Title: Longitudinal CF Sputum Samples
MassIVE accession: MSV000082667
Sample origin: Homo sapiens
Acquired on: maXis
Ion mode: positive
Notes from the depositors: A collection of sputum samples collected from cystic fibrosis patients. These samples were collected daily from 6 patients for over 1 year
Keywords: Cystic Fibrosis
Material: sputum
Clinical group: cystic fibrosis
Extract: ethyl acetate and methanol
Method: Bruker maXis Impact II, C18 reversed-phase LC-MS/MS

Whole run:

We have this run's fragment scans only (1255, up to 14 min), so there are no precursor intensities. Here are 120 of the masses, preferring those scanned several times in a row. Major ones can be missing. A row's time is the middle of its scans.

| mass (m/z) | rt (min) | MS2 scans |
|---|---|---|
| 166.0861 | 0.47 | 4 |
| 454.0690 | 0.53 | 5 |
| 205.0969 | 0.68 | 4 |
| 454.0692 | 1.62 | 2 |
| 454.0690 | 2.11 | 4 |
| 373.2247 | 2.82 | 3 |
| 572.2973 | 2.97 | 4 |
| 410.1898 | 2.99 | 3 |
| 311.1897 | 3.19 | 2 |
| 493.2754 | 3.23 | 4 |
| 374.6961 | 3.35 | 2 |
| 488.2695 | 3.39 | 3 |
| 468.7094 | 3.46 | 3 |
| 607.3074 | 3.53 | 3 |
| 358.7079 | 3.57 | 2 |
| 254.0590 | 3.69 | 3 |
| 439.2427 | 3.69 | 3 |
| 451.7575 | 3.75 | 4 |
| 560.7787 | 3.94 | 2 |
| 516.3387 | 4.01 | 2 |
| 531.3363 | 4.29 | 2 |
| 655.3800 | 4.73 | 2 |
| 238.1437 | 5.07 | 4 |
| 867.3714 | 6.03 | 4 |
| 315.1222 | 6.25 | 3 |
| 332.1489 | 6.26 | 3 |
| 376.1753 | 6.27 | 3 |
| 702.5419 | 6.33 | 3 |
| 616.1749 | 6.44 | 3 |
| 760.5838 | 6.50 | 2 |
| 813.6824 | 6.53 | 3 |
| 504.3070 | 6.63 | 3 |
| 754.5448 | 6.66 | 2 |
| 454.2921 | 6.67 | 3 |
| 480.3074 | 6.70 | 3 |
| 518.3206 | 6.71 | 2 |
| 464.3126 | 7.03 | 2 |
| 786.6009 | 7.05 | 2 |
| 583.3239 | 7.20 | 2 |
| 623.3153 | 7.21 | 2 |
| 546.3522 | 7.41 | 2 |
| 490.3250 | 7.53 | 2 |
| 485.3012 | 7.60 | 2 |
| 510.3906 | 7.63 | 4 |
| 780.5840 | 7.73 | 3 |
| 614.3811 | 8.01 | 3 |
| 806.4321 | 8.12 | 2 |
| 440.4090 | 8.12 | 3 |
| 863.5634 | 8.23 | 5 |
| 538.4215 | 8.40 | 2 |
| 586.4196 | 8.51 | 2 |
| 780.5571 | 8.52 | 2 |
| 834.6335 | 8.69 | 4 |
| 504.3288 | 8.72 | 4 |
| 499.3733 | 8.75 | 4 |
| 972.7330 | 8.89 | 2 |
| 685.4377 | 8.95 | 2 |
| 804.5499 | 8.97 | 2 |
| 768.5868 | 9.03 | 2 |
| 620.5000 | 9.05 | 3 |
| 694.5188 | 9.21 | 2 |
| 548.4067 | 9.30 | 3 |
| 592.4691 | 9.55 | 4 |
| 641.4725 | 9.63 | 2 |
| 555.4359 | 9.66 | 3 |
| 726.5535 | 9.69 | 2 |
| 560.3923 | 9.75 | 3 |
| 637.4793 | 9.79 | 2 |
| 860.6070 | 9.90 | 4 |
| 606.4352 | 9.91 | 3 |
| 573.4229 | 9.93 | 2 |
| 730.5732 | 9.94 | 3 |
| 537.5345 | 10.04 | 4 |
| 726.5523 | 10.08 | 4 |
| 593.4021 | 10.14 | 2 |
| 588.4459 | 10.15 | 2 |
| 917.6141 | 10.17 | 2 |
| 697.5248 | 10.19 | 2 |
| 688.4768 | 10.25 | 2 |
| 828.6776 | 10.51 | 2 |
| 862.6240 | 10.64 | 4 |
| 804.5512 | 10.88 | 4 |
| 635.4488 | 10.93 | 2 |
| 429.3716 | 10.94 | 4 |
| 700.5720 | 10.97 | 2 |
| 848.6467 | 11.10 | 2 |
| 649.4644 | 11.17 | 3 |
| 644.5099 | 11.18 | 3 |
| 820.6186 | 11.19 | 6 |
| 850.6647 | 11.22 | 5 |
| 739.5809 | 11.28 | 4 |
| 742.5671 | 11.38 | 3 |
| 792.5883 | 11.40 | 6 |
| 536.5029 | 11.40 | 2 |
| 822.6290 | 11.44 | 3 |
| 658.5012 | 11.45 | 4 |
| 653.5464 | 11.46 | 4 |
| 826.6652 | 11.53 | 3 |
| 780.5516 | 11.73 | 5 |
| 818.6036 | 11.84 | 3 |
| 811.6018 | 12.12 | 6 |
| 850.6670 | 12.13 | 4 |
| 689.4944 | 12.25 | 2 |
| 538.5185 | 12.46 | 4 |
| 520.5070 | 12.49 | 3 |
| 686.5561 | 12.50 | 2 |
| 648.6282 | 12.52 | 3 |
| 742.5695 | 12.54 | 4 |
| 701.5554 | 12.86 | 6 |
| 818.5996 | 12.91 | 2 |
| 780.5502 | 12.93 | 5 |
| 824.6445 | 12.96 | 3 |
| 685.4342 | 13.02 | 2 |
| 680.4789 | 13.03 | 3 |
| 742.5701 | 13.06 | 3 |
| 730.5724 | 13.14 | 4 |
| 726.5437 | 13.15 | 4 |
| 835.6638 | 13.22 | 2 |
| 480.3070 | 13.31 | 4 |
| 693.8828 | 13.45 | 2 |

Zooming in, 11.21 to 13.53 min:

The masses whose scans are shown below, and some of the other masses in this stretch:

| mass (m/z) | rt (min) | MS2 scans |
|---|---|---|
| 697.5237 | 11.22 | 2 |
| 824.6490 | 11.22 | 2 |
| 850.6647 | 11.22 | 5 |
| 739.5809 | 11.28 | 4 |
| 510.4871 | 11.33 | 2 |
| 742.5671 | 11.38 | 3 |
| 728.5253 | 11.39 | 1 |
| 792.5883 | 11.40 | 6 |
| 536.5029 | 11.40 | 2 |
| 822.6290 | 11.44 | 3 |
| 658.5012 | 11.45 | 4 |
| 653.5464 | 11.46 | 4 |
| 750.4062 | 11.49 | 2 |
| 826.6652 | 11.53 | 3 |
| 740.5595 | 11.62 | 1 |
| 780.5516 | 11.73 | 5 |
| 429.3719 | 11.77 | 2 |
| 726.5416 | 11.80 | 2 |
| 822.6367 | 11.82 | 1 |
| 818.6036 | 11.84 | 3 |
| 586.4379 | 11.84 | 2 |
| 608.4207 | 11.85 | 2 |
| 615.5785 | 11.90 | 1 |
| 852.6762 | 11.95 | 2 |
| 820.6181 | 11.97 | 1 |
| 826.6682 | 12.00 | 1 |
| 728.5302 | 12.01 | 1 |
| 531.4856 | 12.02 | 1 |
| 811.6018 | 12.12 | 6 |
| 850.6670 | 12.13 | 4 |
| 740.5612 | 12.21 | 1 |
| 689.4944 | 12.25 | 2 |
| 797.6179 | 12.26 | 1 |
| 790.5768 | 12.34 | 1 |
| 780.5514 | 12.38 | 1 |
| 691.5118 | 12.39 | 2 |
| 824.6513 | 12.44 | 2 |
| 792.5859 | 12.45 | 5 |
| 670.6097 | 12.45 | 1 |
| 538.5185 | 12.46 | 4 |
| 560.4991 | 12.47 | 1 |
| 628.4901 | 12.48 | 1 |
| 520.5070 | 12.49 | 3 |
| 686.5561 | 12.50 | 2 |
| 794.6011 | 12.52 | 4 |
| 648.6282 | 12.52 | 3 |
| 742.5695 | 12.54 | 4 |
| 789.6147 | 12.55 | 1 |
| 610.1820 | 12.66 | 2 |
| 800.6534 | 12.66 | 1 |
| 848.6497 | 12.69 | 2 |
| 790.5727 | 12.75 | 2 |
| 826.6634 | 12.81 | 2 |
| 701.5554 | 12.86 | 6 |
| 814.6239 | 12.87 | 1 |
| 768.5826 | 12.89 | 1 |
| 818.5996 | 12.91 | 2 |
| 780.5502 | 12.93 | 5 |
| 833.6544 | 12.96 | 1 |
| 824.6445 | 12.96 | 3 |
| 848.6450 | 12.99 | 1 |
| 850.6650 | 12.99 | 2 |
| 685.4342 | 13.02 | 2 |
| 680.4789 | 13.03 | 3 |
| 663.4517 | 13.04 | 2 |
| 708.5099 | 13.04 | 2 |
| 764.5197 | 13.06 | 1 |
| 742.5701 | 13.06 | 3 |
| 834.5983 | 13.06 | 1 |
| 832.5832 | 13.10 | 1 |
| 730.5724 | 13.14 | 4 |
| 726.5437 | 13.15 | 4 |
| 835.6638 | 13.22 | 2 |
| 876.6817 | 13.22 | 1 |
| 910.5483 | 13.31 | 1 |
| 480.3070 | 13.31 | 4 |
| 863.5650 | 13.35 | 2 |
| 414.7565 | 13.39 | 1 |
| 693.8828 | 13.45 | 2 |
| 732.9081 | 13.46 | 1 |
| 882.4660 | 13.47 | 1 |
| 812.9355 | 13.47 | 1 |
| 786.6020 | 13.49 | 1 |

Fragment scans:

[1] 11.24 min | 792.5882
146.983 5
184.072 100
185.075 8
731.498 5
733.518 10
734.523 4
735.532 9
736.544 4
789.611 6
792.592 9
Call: Composition C46H83NO7P+; not identified further. A better scan would help confirm this.
Fragment ions:
  m/z 792.592 C46H83NO7P+ precursor
  m/z 735.532 C43H76O7P+
  m/z 733.518 C43H74O7P+
  m/z 146.983 C4H4O4P+

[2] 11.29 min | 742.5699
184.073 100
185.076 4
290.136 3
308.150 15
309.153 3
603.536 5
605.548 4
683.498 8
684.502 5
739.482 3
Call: Probably PC O-34:3, C42H80NO7P, as [M+H]+.
Fragment ions:
  m/z 683.498 C39H72O7P+
  m/z 603.536 C39H71O4+

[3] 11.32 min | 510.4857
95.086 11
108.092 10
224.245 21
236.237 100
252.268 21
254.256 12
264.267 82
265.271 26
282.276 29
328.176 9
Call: Tentatively the lipid Cer 32:1;O2 (C32H63NO3, [M+H]+). A better scan would help confirm this.
Fragment ions:
  m/z 264.267 C18H34N+
  m/z 252.268 C17H34N+
  m/z 236.237 C16H30N+
  m/z 95.086 C7H11+

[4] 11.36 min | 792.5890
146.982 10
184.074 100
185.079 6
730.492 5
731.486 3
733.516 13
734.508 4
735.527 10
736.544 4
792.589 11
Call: Tentatively the lipid PC O-38:6 (C46H82NO7P, [M+H]+). A better scan would help confirm this.
Fragment ions:
  m/z 792.589 C46H83NO7P+ precursor
  m/z 733.516 C43H74O7P+

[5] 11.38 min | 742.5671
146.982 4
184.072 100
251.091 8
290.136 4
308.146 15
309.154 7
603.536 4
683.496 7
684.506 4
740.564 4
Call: Ranked ion formulas (unconfirmed): C40H82NNaO7P+ 0.20.

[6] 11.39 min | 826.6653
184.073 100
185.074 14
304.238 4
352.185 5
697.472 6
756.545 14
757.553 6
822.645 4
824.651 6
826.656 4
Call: Probably PC O-40:3, C48H92NO7P, as [M+H]+.

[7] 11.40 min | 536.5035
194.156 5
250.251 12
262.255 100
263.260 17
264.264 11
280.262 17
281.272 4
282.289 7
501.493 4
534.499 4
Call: Composition C34H66NO3+; not identified further. A better scan would help confirm this.

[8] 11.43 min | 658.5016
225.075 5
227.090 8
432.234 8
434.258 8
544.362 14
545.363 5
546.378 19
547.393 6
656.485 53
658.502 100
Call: Ranked ion formulas (unconfirmed): C40H68NO6+ 0.58. Under C40H68NO6+: fragments: 546.378 C32H52NO6+, 544.362 C32H50NO6+, 227.090 C11H15O5+, 225.075 C11H13O5+.

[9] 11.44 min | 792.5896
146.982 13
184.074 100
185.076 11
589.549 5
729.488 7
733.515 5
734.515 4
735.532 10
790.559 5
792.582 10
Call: Probably PC O-38:6, C46H82NO7P, as [M+H]+.
Fragment ions:
  m/z 792.582 C46H83NO7P+ precursor
  m/z 735.532 C43H76O7P+
  m/z 733.515 C43H74O7P+

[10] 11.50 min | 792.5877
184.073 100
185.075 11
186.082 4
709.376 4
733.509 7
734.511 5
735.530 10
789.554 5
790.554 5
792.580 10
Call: Tentatively the lipid PC O-38:6 (C46H82NO7P, [M+H]+). A better scan would help confirm this.
Fragment ions:
  m/z 792.580 C46H83NO7P+ precursor
  m/z 735.530 C43H76O7P+
  m/z 734.511 C42H73NO7P+

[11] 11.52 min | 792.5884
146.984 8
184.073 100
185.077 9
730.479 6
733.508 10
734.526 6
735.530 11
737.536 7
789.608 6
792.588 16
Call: Tentatively the lipid PC O-38:6 (C46H82NO7P, [M+H]+). A better scan would help confirm this.
Fragment ions:
  m/z 792.588 C46H83NO7P+ precursor
  m/z 735.530 C43H76O7P+
  m/z 146.984 C4H4O4P+

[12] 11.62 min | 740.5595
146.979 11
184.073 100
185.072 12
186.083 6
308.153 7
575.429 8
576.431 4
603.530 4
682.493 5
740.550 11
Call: Tentatively the lipid PC O-34:4 (C42H78NO7P, [M+H]+).

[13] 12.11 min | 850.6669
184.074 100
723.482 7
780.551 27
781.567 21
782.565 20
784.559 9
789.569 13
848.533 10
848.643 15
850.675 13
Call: Ion formula probably C50H93NO7P+.

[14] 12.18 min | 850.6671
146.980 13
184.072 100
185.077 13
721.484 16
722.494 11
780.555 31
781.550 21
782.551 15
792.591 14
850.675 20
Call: Ion C50H93NO7P+, likely [M+H]+ of C50H92NO7P; structure open.

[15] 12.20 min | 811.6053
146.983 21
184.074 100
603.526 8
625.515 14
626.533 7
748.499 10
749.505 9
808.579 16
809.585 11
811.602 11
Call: Tentatively the lipid PC 38:4 (C46H84NO8P, [M+H]+). The selected precursor is its M+1 isotope peak.

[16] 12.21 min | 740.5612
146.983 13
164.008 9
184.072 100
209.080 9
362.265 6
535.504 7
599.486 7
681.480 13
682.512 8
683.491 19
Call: Tentatively the lipid PC O-34:4 (C42H78NO7P, [M+H]+). A better scan would help confirm this.
Fragment ions:
  m/z 683.491 C38H70NO7P+•
  m/z 209.080 C11H13O4+
  m/z 146.983 C4H4O4P+

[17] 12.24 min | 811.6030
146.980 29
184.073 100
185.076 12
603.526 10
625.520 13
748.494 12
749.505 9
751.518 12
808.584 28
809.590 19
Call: Probably PC 38:4, C46H84NO8P, as [M+H]+. The selected precursor is its M+1 isotope peak.

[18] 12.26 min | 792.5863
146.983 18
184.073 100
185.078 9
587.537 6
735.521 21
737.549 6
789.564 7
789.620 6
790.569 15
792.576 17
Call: Tentatively the lipid PC O-38:6 (C46H82NO7P, [M+H]+).
Fragment ions:
  m/z 737.549 C43H78O7P+
  m/z 735.521 C42H74NO7P+•
  m/z 587.537 C39H71O3+
  m/z 146.983 C4H4O4P+

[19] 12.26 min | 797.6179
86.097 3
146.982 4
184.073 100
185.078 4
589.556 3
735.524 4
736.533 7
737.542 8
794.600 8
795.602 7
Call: Ion formula probably C45H86N2O7P+. This ion alone may not settle the call.

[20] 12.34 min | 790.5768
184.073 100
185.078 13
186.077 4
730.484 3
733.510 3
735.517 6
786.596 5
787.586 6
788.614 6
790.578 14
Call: Level 3: PC O-38:7 | C46H80NO7P | [M+H]+. Sum composition; the individual chains are not resolved.

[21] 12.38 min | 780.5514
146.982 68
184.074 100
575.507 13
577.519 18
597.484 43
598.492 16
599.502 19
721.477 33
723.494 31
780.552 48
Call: Composition C42H80NNaO8P+; not identified further.
Fragment ions:
  m/z 780.552 C42H80NNaO8P+ precursor
  m/z 723.494 C39H73NaO8P+
  m/z 721.477 C39H71NaO8P+
  m/z 598.492 C33H70NNaO4P+
  m/z 575.507 C40H65NO+•
  m/z 146.982 C2H5NaO4P+

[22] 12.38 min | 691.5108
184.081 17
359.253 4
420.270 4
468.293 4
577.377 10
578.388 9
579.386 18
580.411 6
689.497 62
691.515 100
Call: Ion formula probably C39H72NaO8+. This ion alone may not settle the call.

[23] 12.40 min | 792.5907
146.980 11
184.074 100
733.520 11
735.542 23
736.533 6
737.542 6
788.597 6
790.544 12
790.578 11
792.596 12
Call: Tentatively the lipid PC O-38:6 (C46H82NO7P, [M+H]+).

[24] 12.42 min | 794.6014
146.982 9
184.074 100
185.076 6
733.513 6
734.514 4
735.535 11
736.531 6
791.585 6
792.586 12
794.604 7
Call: Probably PC O-38:5, C46H84NO7P, as [M+H]+. A better scan would help confirm this.
Fragment ions:
  m/z 794.604 C46H85NO7P+ precursor
  m/z 735.535 C43H76O7P+

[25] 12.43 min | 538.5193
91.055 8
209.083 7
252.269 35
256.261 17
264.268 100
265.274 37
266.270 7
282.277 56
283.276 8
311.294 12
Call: Probably Cer 34:1;O2, C34H67NO3, as [M+H]+. A better scan would help confirm this.
Fragment ions:
  m/z 311.294 C20H39O2+
  m/z 264.268 C18H34N+
  m/z 252.269 C17H34N+

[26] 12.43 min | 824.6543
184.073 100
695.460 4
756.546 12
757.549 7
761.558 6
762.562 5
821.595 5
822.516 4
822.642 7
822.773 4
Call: Tentatively the lipid PC O-40:4 (C48H90NO7P, [M+H]+). A better scan would help confirm this.

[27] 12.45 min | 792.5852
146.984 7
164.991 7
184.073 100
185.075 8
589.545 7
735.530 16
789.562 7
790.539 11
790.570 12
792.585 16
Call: Tentatively the lipid PC O-38:6 (C46H82NO7P, [M+H]+). A better scan would help confirm this.
Fragment ions:
  m/z 792.585 C46H83NO7P+ precursor
  m/z 735.530 C43H76O7P+
  m/z 146.984 C4H4O4P+

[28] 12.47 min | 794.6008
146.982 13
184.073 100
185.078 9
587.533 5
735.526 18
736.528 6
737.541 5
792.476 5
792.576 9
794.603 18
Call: Ion C46H85NO7P+, likely [M+H]+ of C46H84NO7P; structure open. Likely class: Glycerophospholipids. A better scan would help confirm this.

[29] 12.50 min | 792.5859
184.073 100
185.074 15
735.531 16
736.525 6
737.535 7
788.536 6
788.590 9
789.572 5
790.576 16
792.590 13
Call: Tentatively the lipid PC O-38:6 (C46H82NO7P, [M+H]+).
Fragment ions:
  m/z 792.590 C46H83NO7P+ precursor
  m/z 736.525 C42H75NO7P+
  m/z 735.531 C43H76O7P+

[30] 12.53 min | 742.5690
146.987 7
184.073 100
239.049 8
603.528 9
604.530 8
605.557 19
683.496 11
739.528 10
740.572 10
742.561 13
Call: Tentatively the lipid PC O-34:3 (C42H80NO7P, [M+H]+). A better scan would help confirm this.
Fragment ions:
  m/z 604.530 C38H70NO4+

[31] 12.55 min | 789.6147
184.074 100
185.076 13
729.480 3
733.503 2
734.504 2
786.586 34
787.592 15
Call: Probably PC 36:1, C44H86NO8P, as [M+H]+. The selected precursor is its M+1 isotope peak.

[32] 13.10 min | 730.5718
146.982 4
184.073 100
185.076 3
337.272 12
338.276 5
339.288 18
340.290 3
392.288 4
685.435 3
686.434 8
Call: Tentatively the lipid PE O-36:2 (C41H80NO7P, [M+H]+). A better scan would help confirm this.
Fragment ions:
  m/z 339.288 C21H39O3+
  m/z 337.272 C21H37O3+

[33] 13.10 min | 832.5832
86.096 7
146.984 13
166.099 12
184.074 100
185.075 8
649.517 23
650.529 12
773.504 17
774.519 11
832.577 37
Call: Ion formula probably C46H84NNaO8P+.
Fragment ions:
  m/z 832.577 C46H84NNaO8P+ precursor
  m/z 774.519 C43H76NaO8P+•
  m/z 146.984 C4H4O4P+
  m/z 86.096 C5H12N+

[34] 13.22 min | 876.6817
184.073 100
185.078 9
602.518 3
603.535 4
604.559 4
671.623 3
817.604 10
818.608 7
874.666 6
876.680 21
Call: Ion C52H95NO7P+, likely [M+H]+ of C52H94NO7P; structure open.
Fragment ions:
  m/z 876.680 C52H95NO7P+ precursor
  m/z 818.608 C48H85NO7P+
  m/z 603.535 C39H71O4+

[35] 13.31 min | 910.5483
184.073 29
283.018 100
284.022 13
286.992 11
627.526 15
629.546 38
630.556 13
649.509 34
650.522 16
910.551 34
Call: Tentatively the lipid PI 38:4 (C47H83O13P, [M+Na]+). The selected precursor is its M+1 isotope peak.

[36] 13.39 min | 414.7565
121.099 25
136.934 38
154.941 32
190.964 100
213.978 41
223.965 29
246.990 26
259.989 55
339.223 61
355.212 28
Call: No confident match or formula.

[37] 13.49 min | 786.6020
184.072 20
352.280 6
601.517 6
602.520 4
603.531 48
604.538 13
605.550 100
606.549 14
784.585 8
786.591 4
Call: Ion formula probably C44H85NO8P+. A better scan would help confirm this.
Fragment ions:
  m/z 786.591 C44H85NO8P+ precursor
  m/z 605.550 C39H73O4+
  m/z 603.531 C39H71O4+
  m/z 601.517 C39H69O4+

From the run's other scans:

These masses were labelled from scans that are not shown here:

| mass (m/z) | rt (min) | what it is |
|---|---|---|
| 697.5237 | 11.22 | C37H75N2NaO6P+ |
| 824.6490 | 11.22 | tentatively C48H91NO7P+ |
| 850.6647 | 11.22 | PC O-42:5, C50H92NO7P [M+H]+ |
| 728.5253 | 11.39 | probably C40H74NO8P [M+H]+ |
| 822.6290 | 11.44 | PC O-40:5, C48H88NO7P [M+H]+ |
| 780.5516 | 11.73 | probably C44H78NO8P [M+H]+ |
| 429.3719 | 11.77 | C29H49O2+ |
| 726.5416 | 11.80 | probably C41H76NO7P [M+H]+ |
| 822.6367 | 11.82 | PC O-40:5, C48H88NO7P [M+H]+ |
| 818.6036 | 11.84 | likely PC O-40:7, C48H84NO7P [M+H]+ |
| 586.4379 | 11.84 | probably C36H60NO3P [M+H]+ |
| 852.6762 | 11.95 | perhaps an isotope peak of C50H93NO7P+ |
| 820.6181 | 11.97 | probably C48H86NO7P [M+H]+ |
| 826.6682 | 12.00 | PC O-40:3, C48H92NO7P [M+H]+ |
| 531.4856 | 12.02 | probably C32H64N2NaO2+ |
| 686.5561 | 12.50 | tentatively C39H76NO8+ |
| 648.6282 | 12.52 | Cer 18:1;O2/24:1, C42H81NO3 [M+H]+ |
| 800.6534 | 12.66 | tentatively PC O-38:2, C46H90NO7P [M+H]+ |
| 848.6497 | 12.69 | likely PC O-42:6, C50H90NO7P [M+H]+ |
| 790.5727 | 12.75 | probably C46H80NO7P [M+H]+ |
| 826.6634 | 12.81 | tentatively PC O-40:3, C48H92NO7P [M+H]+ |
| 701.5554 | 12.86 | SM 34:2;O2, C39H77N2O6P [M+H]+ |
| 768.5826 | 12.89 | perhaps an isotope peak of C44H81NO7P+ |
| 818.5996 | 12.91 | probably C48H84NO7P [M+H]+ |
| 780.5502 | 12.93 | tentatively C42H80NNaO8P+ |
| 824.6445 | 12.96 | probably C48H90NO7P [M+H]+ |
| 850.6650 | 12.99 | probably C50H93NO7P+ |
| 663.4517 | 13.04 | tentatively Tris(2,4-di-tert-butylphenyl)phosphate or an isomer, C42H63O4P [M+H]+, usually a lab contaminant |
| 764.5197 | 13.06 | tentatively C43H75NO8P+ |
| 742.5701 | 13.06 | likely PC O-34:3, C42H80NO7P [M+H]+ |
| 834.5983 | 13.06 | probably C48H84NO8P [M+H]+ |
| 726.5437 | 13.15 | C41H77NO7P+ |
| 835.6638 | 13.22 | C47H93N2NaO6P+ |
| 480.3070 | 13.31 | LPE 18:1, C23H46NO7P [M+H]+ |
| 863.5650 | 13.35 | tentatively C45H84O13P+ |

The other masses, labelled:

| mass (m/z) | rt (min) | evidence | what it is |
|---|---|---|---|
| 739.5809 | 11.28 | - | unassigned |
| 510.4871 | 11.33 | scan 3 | tentatively Cer 32:1;O2, C32H63NO3 [M+H]+ |
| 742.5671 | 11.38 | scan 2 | likely PC O-34:3, C42H80NO7P [M+H]+ |
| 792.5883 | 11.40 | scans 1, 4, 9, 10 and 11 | likely PC O-38:6, C46H82NO7P [M+H]+ |
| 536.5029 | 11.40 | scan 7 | probably C34H66NO3+ |
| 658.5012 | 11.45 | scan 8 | unassigned |
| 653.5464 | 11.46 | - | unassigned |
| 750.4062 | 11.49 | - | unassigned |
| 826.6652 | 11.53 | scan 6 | likely PC O-40:3, C48H92NO7P [M+H]+ |
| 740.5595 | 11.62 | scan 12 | tentatively PC O-34:4, C42H78NO7P [M+H]+ |
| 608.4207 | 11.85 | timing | probably [M+Na]+ of the molecule that gives 586.4379 (C36H60NO3P) |
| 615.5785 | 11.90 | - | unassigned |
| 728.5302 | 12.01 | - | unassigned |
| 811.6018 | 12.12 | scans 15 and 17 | perhaps an isotope peak of C46H85NO8P+ |
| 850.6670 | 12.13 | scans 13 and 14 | probably C50H92NO7P [M+H]+ |
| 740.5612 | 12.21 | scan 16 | tentatively PC O-34:4, C42H78NO7P [M+H]+ |
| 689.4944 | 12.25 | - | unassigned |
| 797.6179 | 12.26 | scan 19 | tentatively C45H86N2O7P+ |
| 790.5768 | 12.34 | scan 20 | PC O-38:7, C46H80NO7P [M+H]+ |
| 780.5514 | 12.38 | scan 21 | C42H80NNaO8P+ |
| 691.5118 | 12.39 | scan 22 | tentatively C39H72NaO8+ |
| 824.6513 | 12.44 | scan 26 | tentatively PC O-40:4, C48H90NO7P [M+H]+ |
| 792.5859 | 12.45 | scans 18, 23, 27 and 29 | tentatively PC O-38:6, C46H82NO7P [M+H]+ |
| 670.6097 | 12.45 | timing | probably [M+Na]+ of the molecule that gives 648.6282 (Cer 18:1;O2/24:1) |
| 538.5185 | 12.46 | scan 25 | likely Cer 34:1;O2, C34H67NO3 [M+H]+ |
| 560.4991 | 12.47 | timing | probably [M+Na]+ of the molecule that gives 538.5185 (likely Cer 34:1;O2) |
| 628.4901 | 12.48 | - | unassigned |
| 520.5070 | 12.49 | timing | probably [M+H-H2O]+ of the molecule that gives 538.5185 (likely Cer 34:1;O2) |
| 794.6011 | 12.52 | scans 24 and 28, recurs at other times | likely PC O-38:5, C46H84NO7P [M+H]+ (perhaps background, or a peak's tail) |
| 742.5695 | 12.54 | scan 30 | tentatively PC O-34:3, C42H80NO7P [M+H]+ |
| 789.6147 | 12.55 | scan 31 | perhaps an isotope peak of C44H87NO8P+ |
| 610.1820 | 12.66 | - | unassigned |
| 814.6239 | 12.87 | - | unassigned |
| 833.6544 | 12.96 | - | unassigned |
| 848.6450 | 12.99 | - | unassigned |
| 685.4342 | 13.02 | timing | probably [M+Na]+ of the molecule that gives 663.4517 (tentatively Tris(2,4-di-tert-butylphenyl)phosphate or an isomer), usually a lab contaminant |
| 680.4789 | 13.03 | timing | probably [M+NH4]+ of the molecule that gives 663.4517 (tentatively Tris(2,4-di-tert-butylphenyl)phosphate or an isomer), usually a lab contaminant |
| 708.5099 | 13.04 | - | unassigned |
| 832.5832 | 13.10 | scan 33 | tentatively C46H84NNaO8P+ |
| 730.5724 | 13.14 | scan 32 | tentatively PE O-36:2, C41H80NO7P [M+H]+ |
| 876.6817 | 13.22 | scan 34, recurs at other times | probably C52H94NO7P [M+H]+ (perhaps background, or a peak's tail) |
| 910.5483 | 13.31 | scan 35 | perhaps an isotope peak of C47H83NaO13P+ |
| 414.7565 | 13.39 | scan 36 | unassigned |
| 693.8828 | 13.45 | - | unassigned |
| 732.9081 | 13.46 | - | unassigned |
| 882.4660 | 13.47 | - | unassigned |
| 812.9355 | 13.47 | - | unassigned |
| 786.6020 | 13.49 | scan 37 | tentatively C44H85NO8P+ |

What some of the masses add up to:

- At 11.84 min, 2 masses probably come from one molecule, C36H60NO3P: 586.4379 [M+H]+ and 608.4207 [M+Na]+.
- At 12.46 min, 3 masses probably come from one molecule, likely Cer 34:1;O2 (C34H67NO3): 538.5185 [M+H]+, 560.4991 [M+Na]+ and 520.5070 [M+H-H2O]+.
- At 12.52 min, 2 masses probably come from one molecule, Cer 18:1;O2/24:1 (C42H81NO3): 648.6282 [M+H]+ and 670.6097 [M+Na]+.
- At 13.04 min, 3 masses probably come from one molecule, tentatively Tris(2,4-di-tert-butylphenyl)phosphate or an isomer (C42H63O4P), usually a lab contaminant: 663.4517 [M+H]+, 685.4342 [M+Na]+ and 680.4789 [M+NH4]+.